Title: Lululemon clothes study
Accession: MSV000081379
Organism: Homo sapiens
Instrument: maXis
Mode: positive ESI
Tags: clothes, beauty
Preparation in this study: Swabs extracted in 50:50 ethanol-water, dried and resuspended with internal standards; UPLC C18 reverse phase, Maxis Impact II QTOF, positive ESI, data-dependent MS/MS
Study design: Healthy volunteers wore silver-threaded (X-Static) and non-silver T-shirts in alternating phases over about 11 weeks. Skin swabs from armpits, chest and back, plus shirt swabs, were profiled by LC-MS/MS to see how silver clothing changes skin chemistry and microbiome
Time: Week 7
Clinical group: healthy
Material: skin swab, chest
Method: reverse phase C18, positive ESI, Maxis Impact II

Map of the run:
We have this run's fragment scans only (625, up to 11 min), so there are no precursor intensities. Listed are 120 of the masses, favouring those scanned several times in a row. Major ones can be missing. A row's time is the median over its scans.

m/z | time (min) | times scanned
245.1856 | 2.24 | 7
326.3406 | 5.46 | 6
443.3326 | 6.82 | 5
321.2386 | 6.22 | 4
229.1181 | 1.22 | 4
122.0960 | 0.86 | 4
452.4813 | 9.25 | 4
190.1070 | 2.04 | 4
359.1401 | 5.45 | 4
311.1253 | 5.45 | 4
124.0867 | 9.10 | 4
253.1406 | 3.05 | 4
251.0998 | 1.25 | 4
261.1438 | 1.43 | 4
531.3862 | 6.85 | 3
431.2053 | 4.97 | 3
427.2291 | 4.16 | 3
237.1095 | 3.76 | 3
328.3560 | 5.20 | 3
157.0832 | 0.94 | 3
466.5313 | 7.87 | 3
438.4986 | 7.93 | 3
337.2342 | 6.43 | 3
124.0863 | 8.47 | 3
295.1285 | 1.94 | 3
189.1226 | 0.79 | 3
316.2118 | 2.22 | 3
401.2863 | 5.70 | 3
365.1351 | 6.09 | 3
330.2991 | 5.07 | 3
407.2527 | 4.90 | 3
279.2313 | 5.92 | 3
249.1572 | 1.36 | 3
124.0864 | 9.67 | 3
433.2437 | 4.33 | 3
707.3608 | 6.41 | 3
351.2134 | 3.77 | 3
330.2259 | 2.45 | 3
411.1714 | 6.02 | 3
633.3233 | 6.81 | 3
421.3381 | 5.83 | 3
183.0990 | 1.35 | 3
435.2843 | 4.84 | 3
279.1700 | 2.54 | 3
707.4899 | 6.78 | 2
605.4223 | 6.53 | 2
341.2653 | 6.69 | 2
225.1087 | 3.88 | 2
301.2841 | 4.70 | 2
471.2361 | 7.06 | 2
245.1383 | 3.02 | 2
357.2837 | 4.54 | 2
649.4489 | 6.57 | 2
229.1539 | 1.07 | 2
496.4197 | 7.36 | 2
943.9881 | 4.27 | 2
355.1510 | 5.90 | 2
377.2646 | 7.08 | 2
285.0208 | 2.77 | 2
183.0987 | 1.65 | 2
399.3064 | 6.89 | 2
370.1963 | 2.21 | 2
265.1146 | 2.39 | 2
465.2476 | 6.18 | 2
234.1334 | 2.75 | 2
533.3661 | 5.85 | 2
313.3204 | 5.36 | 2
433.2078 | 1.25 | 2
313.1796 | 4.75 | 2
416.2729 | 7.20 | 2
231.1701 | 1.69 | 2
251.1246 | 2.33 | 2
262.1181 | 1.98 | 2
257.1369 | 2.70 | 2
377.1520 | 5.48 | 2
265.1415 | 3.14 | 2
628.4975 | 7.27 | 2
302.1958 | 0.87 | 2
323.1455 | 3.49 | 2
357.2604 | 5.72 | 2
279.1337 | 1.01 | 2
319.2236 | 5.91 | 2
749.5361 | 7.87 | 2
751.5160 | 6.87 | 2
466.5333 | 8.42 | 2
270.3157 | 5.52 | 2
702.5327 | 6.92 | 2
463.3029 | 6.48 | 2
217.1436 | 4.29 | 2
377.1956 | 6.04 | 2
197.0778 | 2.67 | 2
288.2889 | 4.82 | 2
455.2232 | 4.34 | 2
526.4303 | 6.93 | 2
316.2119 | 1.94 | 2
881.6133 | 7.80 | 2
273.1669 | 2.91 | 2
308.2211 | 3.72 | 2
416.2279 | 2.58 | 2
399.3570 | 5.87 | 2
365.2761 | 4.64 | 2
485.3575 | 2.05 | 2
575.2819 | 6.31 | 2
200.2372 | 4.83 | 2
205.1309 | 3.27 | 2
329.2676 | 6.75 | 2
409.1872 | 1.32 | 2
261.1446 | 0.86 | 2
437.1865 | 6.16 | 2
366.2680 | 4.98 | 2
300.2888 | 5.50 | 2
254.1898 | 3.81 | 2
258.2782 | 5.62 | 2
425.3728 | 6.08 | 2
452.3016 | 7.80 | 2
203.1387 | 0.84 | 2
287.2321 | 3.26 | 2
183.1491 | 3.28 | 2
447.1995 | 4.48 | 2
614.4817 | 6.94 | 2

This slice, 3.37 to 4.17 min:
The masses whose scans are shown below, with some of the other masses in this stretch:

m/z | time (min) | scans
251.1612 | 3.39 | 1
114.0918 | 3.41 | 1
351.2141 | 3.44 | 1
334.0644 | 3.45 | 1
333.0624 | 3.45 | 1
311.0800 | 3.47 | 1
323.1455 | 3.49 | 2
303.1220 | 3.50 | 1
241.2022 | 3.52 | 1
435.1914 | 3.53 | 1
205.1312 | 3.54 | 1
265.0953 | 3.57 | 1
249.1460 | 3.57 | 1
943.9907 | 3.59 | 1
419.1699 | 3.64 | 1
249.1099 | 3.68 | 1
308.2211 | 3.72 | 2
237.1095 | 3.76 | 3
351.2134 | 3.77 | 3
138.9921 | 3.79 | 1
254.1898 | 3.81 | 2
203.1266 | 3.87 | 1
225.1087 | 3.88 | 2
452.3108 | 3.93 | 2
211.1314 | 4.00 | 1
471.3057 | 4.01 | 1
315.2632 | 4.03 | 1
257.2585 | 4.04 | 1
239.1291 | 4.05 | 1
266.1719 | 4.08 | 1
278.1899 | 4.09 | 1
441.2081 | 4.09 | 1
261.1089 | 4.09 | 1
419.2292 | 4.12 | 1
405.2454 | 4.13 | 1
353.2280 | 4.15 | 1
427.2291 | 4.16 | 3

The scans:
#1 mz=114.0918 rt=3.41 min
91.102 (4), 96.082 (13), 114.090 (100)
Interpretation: C6H12NO+; most likely C6H11NO as [M+H]+. No structure assigned. This scan alone may not settle the call.
Peaks: 96.082 = C6H10N+ loss of H2O; 114.090 = precursor

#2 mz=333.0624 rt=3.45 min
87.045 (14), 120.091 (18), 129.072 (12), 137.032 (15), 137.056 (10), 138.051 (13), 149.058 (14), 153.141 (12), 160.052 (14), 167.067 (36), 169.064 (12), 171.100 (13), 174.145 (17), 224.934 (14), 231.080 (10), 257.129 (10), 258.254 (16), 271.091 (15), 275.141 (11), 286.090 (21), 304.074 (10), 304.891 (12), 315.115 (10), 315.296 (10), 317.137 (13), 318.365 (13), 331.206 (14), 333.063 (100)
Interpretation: Ion formula C12H14N4NaO4S+; adduct and structure open. Another ion of the same compound would help confirm this.

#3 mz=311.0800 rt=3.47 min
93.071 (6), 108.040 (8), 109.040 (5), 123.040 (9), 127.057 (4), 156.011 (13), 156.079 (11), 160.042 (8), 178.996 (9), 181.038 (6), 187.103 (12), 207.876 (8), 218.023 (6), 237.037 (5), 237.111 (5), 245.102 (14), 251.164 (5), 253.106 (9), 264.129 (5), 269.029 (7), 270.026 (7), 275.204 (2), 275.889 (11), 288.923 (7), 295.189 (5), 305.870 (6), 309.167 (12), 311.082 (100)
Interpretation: [M+H]+ of C12H14N4O4S; best candidate, uncertain: Sulfadimethoxine, COc1cc(NS(=O)(=O)c2ccc(N)cc2)nc(OC)n1. Class: Benzene and substituted derivatives.
Candidates for C12H14N4O4S [M+H]+, with the chance of each: Sulfadimethoxine, COc1cc(NS(=O)(=O)c2ccc(N)cc2)nc(OC)n1: 0.56; Sulfadoxine, COc1ncnc(NS(=O)(=O)c2ccc(N)cc2)c1OC: 0.09; sulphamoprine, COc1cc(OC)nc(NS(=O)(=O)c2ccc(N)cc2)n1: 0.03; other: 0.32
Peaks: 93.071 = C7H9+; 109.040 = C5H5N2O+; 123.040 = C2H7N2O4+; 127.057 = C7H11S+; 156.011 = C6H6NO2S+; 160.042 = C6H10NO2S+; 218.023 = C6H8N3O4S+ loss of C6H7N; 245.102 = C12H13N4O2+ loss of H2O2S; 311.082 = precursor

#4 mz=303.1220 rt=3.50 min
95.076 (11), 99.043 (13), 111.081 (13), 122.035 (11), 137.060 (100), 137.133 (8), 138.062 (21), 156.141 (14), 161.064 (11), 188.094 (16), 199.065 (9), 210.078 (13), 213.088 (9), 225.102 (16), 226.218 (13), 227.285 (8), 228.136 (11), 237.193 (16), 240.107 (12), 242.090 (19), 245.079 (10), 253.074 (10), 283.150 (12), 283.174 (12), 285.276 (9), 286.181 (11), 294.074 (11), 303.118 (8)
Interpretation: Ion formula probably C17H19O5+. Much of the strong signal is not assigned to this ion.

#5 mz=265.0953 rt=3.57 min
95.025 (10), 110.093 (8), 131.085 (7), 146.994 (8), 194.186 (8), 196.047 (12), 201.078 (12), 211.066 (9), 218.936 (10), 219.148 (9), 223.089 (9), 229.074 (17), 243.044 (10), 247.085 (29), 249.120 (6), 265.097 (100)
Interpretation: Ion formula probably C16H13N2O2+. This scan alone may not settle the call.

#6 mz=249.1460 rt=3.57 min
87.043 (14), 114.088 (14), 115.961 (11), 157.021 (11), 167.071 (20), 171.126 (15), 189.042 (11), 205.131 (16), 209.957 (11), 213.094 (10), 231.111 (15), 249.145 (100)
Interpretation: Ion formula probably C13H22NaO3+. Another ion of the same compound would help confirm this.

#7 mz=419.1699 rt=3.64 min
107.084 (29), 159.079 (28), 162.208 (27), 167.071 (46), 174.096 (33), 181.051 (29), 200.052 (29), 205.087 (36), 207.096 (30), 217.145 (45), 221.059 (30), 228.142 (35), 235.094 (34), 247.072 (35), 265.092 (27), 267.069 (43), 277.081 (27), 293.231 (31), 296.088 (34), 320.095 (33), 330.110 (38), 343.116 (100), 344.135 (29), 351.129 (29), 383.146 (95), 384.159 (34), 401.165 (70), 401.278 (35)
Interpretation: [M+H]+ of C22H26O8; a weak lead is syringaresinol, COc1cc(C2OCC3C(c4cc(OC)c(O)c(OC)c4)OCC23)cc(OC)c1O or something close to it.

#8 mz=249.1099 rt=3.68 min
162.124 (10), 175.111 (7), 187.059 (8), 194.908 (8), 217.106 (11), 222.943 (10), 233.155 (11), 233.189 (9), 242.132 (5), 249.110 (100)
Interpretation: Ion formula C12H18NaO4+; adduct and structure open. Another ion of the same compound would help confirm this.

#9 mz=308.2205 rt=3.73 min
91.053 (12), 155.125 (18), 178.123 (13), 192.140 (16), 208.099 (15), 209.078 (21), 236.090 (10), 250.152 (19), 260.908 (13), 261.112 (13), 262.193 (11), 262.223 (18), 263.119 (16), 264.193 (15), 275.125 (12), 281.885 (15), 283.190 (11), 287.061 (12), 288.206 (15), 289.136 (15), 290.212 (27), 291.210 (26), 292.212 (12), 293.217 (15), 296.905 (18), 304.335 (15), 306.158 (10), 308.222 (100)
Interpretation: Ion formula probably C18H30NO3+. This scan alone may not settle the call. Much of the strong signal is not assigned to this ion.

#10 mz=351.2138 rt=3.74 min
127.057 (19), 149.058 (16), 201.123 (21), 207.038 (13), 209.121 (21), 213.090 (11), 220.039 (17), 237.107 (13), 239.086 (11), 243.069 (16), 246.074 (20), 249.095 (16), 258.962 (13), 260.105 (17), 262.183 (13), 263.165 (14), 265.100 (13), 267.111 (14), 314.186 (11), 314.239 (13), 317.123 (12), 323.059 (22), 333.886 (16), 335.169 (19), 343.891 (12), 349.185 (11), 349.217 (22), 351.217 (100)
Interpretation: Ion formula probably C20H31O5+. This scan alone may not settle the call. Much of the strong signal is not assigned to this ion.

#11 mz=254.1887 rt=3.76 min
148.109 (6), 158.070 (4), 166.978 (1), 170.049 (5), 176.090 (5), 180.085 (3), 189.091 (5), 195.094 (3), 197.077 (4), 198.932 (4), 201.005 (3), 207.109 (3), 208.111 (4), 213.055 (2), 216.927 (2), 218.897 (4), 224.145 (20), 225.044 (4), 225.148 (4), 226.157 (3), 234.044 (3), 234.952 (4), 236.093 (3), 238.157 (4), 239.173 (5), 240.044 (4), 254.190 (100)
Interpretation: Ion formula probably C18H24N+. This scan alone may not settle the call.

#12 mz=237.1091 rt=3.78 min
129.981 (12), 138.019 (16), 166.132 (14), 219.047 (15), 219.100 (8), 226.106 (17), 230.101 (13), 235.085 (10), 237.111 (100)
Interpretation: Ion formula C11H18NaO4+; adduct and structure open. Another ion of the same compound would help confirm this.

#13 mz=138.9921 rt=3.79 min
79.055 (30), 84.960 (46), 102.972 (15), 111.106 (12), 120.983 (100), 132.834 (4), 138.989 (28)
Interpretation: Likely inorganic or metal-containing ion.

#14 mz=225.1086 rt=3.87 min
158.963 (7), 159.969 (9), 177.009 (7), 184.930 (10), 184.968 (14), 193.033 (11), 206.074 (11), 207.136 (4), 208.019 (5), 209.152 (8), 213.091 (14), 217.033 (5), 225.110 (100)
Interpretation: Ion formula C10H18NaO4+; adduct and structure open. Another ion of the same compound would help confirm this.

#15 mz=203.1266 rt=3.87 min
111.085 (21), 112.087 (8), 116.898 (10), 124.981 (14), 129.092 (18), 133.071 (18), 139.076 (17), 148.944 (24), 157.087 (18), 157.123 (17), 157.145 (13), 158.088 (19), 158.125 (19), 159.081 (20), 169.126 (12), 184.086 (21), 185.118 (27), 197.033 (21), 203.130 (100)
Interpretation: Ion formula C10H19O4+; adduct and structure open. This scan alone may not settle the call.

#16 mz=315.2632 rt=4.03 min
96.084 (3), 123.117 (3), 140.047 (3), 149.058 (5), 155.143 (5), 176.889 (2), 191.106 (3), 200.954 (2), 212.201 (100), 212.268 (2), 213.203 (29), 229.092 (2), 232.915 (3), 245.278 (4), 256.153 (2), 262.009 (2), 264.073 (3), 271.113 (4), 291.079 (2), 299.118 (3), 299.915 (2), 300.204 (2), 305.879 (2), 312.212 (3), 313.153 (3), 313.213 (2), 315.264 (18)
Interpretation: [M+H]+ of C17H34N2O3; best candidate, uncertain: 2-[3-(decanoylamino)propyl-dimethylazaniumyl]acetate, CCCCCCCCCC(=O)NCCC[N+](C)(C)CC(=O)[O-]. This scan alone may not settle the call.
Candidates for C17H34N2O3 [M+H]+, with the chance of each: 2-[3-(decanoylamino)propyl-dimethylazaniumyl]acetate, CCCCCCCCCC(=O)NCCC[N+](C)(C)CC(=O)[O-]: 0.62; other: 0.38
Peaks: 149.058 = C9H9O2+; 155.143 = C10H19O+; 212.201 = C13H26NO+; 315.264 = precursor

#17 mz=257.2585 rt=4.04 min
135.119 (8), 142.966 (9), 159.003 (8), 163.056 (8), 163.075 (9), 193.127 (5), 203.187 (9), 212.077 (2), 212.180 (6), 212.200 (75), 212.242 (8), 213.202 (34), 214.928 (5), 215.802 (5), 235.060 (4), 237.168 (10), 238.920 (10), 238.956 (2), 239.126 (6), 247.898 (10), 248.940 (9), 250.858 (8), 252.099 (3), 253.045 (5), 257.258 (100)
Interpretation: Ion formula probably C15H33N2O+. This scan alone may not settle the call.

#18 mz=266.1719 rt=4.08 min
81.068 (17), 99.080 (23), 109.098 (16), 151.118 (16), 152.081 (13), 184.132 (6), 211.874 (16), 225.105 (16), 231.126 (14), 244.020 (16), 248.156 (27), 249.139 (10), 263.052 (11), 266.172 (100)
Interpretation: Ion formula probably C13H25NNaO3+. Another ion of the same compound would help confirm this.

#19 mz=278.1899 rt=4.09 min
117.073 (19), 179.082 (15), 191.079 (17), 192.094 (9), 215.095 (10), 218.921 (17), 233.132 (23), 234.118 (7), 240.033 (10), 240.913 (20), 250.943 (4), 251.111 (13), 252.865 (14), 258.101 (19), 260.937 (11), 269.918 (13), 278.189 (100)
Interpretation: Ion formula C20H24N+; adduct and structure open. This scan alone may not settle the call.

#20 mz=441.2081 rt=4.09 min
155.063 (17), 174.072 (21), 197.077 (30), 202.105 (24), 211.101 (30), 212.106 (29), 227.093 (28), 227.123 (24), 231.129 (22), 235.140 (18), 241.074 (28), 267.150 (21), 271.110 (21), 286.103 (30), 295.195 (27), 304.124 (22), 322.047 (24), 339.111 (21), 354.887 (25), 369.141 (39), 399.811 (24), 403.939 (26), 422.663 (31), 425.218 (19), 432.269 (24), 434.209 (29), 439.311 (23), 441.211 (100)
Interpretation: Ion formula probably C20H34NaO9+. Another ion of the same compound would help confirm this. Much of the strong signal is not assigned to this ion.

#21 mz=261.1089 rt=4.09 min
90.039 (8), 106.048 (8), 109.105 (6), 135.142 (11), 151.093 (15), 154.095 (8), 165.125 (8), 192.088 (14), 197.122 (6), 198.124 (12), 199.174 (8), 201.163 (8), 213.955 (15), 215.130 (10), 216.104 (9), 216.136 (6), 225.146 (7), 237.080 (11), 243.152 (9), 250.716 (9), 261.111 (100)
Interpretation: Ion formula probably C13H18NaO4+. Another ion of the same compound would help confirm this.

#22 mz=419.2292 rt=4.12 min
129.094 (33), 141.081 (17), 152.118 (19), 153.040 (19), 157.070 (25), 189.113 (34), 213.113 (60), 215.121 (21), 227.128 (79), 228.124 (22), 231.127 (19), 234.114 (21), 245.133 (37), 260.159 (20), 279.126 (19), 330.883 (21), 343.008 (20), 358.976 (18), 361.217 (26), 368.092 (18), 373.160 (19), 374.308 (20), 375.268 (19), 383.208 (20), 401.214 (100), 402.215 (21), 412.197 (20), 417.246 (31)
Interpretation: Ion formula probably C20H35O9+. This scan alone may not settle the call. Much of the strong signal is not assigned to this ion.

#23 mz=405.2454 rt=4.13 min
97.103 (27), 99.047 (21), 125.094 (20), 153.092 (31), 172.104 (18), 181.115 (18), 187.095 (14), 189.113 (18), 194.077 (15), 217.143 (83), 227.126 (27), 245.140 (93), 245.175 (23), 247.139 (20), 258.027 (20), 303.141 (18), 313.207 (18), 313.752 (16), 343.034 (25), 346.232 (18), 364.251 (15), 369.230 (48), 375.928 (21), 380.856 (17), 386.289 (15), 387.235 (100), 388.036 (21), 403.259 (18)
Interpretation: Ion formula probably C20H37O8+.
Peaks: 97.103 = C7H13+; 153.092 = C9H13O2+; 187.095 = C9H15O4+; 189.113 = C9H17O4+; 217.143 = C11H21O4+; 227.126 = C12H19O4+; 245.140 = C12H21O5+; 245.175 = C13H25O4+; 303.141 = C14H23O7+; 369.230 = C20H33O6+ loss of 2 H2O; 387.235 = C20H35O7+ loss of H2O

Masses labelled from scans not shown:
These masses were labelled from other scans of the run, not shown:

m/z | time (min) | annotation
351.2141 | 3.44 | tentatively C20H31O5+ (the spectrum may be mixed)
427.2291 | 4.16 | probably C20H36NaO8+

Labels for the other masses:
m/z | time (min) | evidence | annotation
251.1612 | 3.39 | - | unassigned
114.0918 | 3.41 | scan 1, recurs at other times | probably C6H11NO [M+H]+ (perhaps background, or a peak's tail)
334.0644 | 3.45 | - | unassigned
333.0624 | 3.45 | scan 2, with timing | probably [M+Na]+ of the molecule that gives 311.0800 (tentatively Sulfadimethoxine), often an added standard
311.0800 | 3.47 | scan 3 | tentatively Sulfadimethoxine, C12H14N4O4S [M+H]+, often an added standard
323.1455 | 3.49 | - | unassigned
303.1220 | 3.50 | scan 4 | tentatively C17H19O5+ (the spectrum may be mixed)
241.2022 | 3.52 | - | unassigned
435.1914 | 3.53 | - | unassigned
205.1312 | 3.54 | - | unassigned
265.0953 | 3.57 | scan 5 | tentatively C16H13N2O2+
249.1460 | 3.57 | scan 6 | tentatively C13H22NaO3+
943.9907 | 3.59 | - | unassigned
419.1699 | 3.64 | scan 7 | tentatively syringaresinol or an isomer, C22H26O8 [M+H]+
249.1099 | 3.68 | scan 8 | probably C12H18NaO4+
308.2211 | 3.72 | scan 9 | tentatively C18H30NO3+ (the spectrum may be mixed)
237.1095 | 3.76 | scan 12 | probably C11H18NaO4+
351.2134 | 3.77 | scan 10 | tentatively C20H31O5+ (the spectrum may be mixed)
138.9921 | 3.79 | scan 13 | probably an inorganic or metal-containing ion
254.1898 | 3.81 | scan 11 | tentatively C18H24N+
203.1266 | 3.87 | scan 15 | probably C10H19O4+
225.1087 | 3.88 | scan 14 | probably C10H18NaO4+
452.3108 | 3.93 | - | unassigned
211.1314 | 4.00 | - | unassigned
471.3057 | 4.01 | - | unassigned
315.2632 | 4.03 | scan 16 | tentatively 2-[3-(decanoylamino)propyl-dimethylazaniumyl]acetate, C17H34N2O3 [M+H]+, usually a lab contaminant
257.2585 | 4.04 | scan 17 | tentatively C15H33N2O+
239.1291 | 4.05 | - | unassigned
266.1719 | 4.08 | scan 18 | tentatively C13H25NNaO3+
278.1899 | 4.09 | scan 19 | probably C20H24N+
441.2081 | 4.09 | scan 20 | tentatively C20H34NaO9+ (the spectrum may be mixed)
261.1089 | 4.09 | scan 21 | tentatively C13H18NaO4+
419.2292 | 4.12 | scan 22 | tentatively C20H35O9+ (the spectrum may be mixed)
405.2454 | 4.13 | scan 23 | tentatively C20H37O8+
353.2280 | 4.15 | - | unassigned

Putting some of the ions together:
- At 3.47 min, 2 masses probably come from one molecule, tentatively Sulfadimethoxine (C12H14N4O4S), often an added standard: 311.0800 [M+H]+ and 333.0624 [M+Na]+.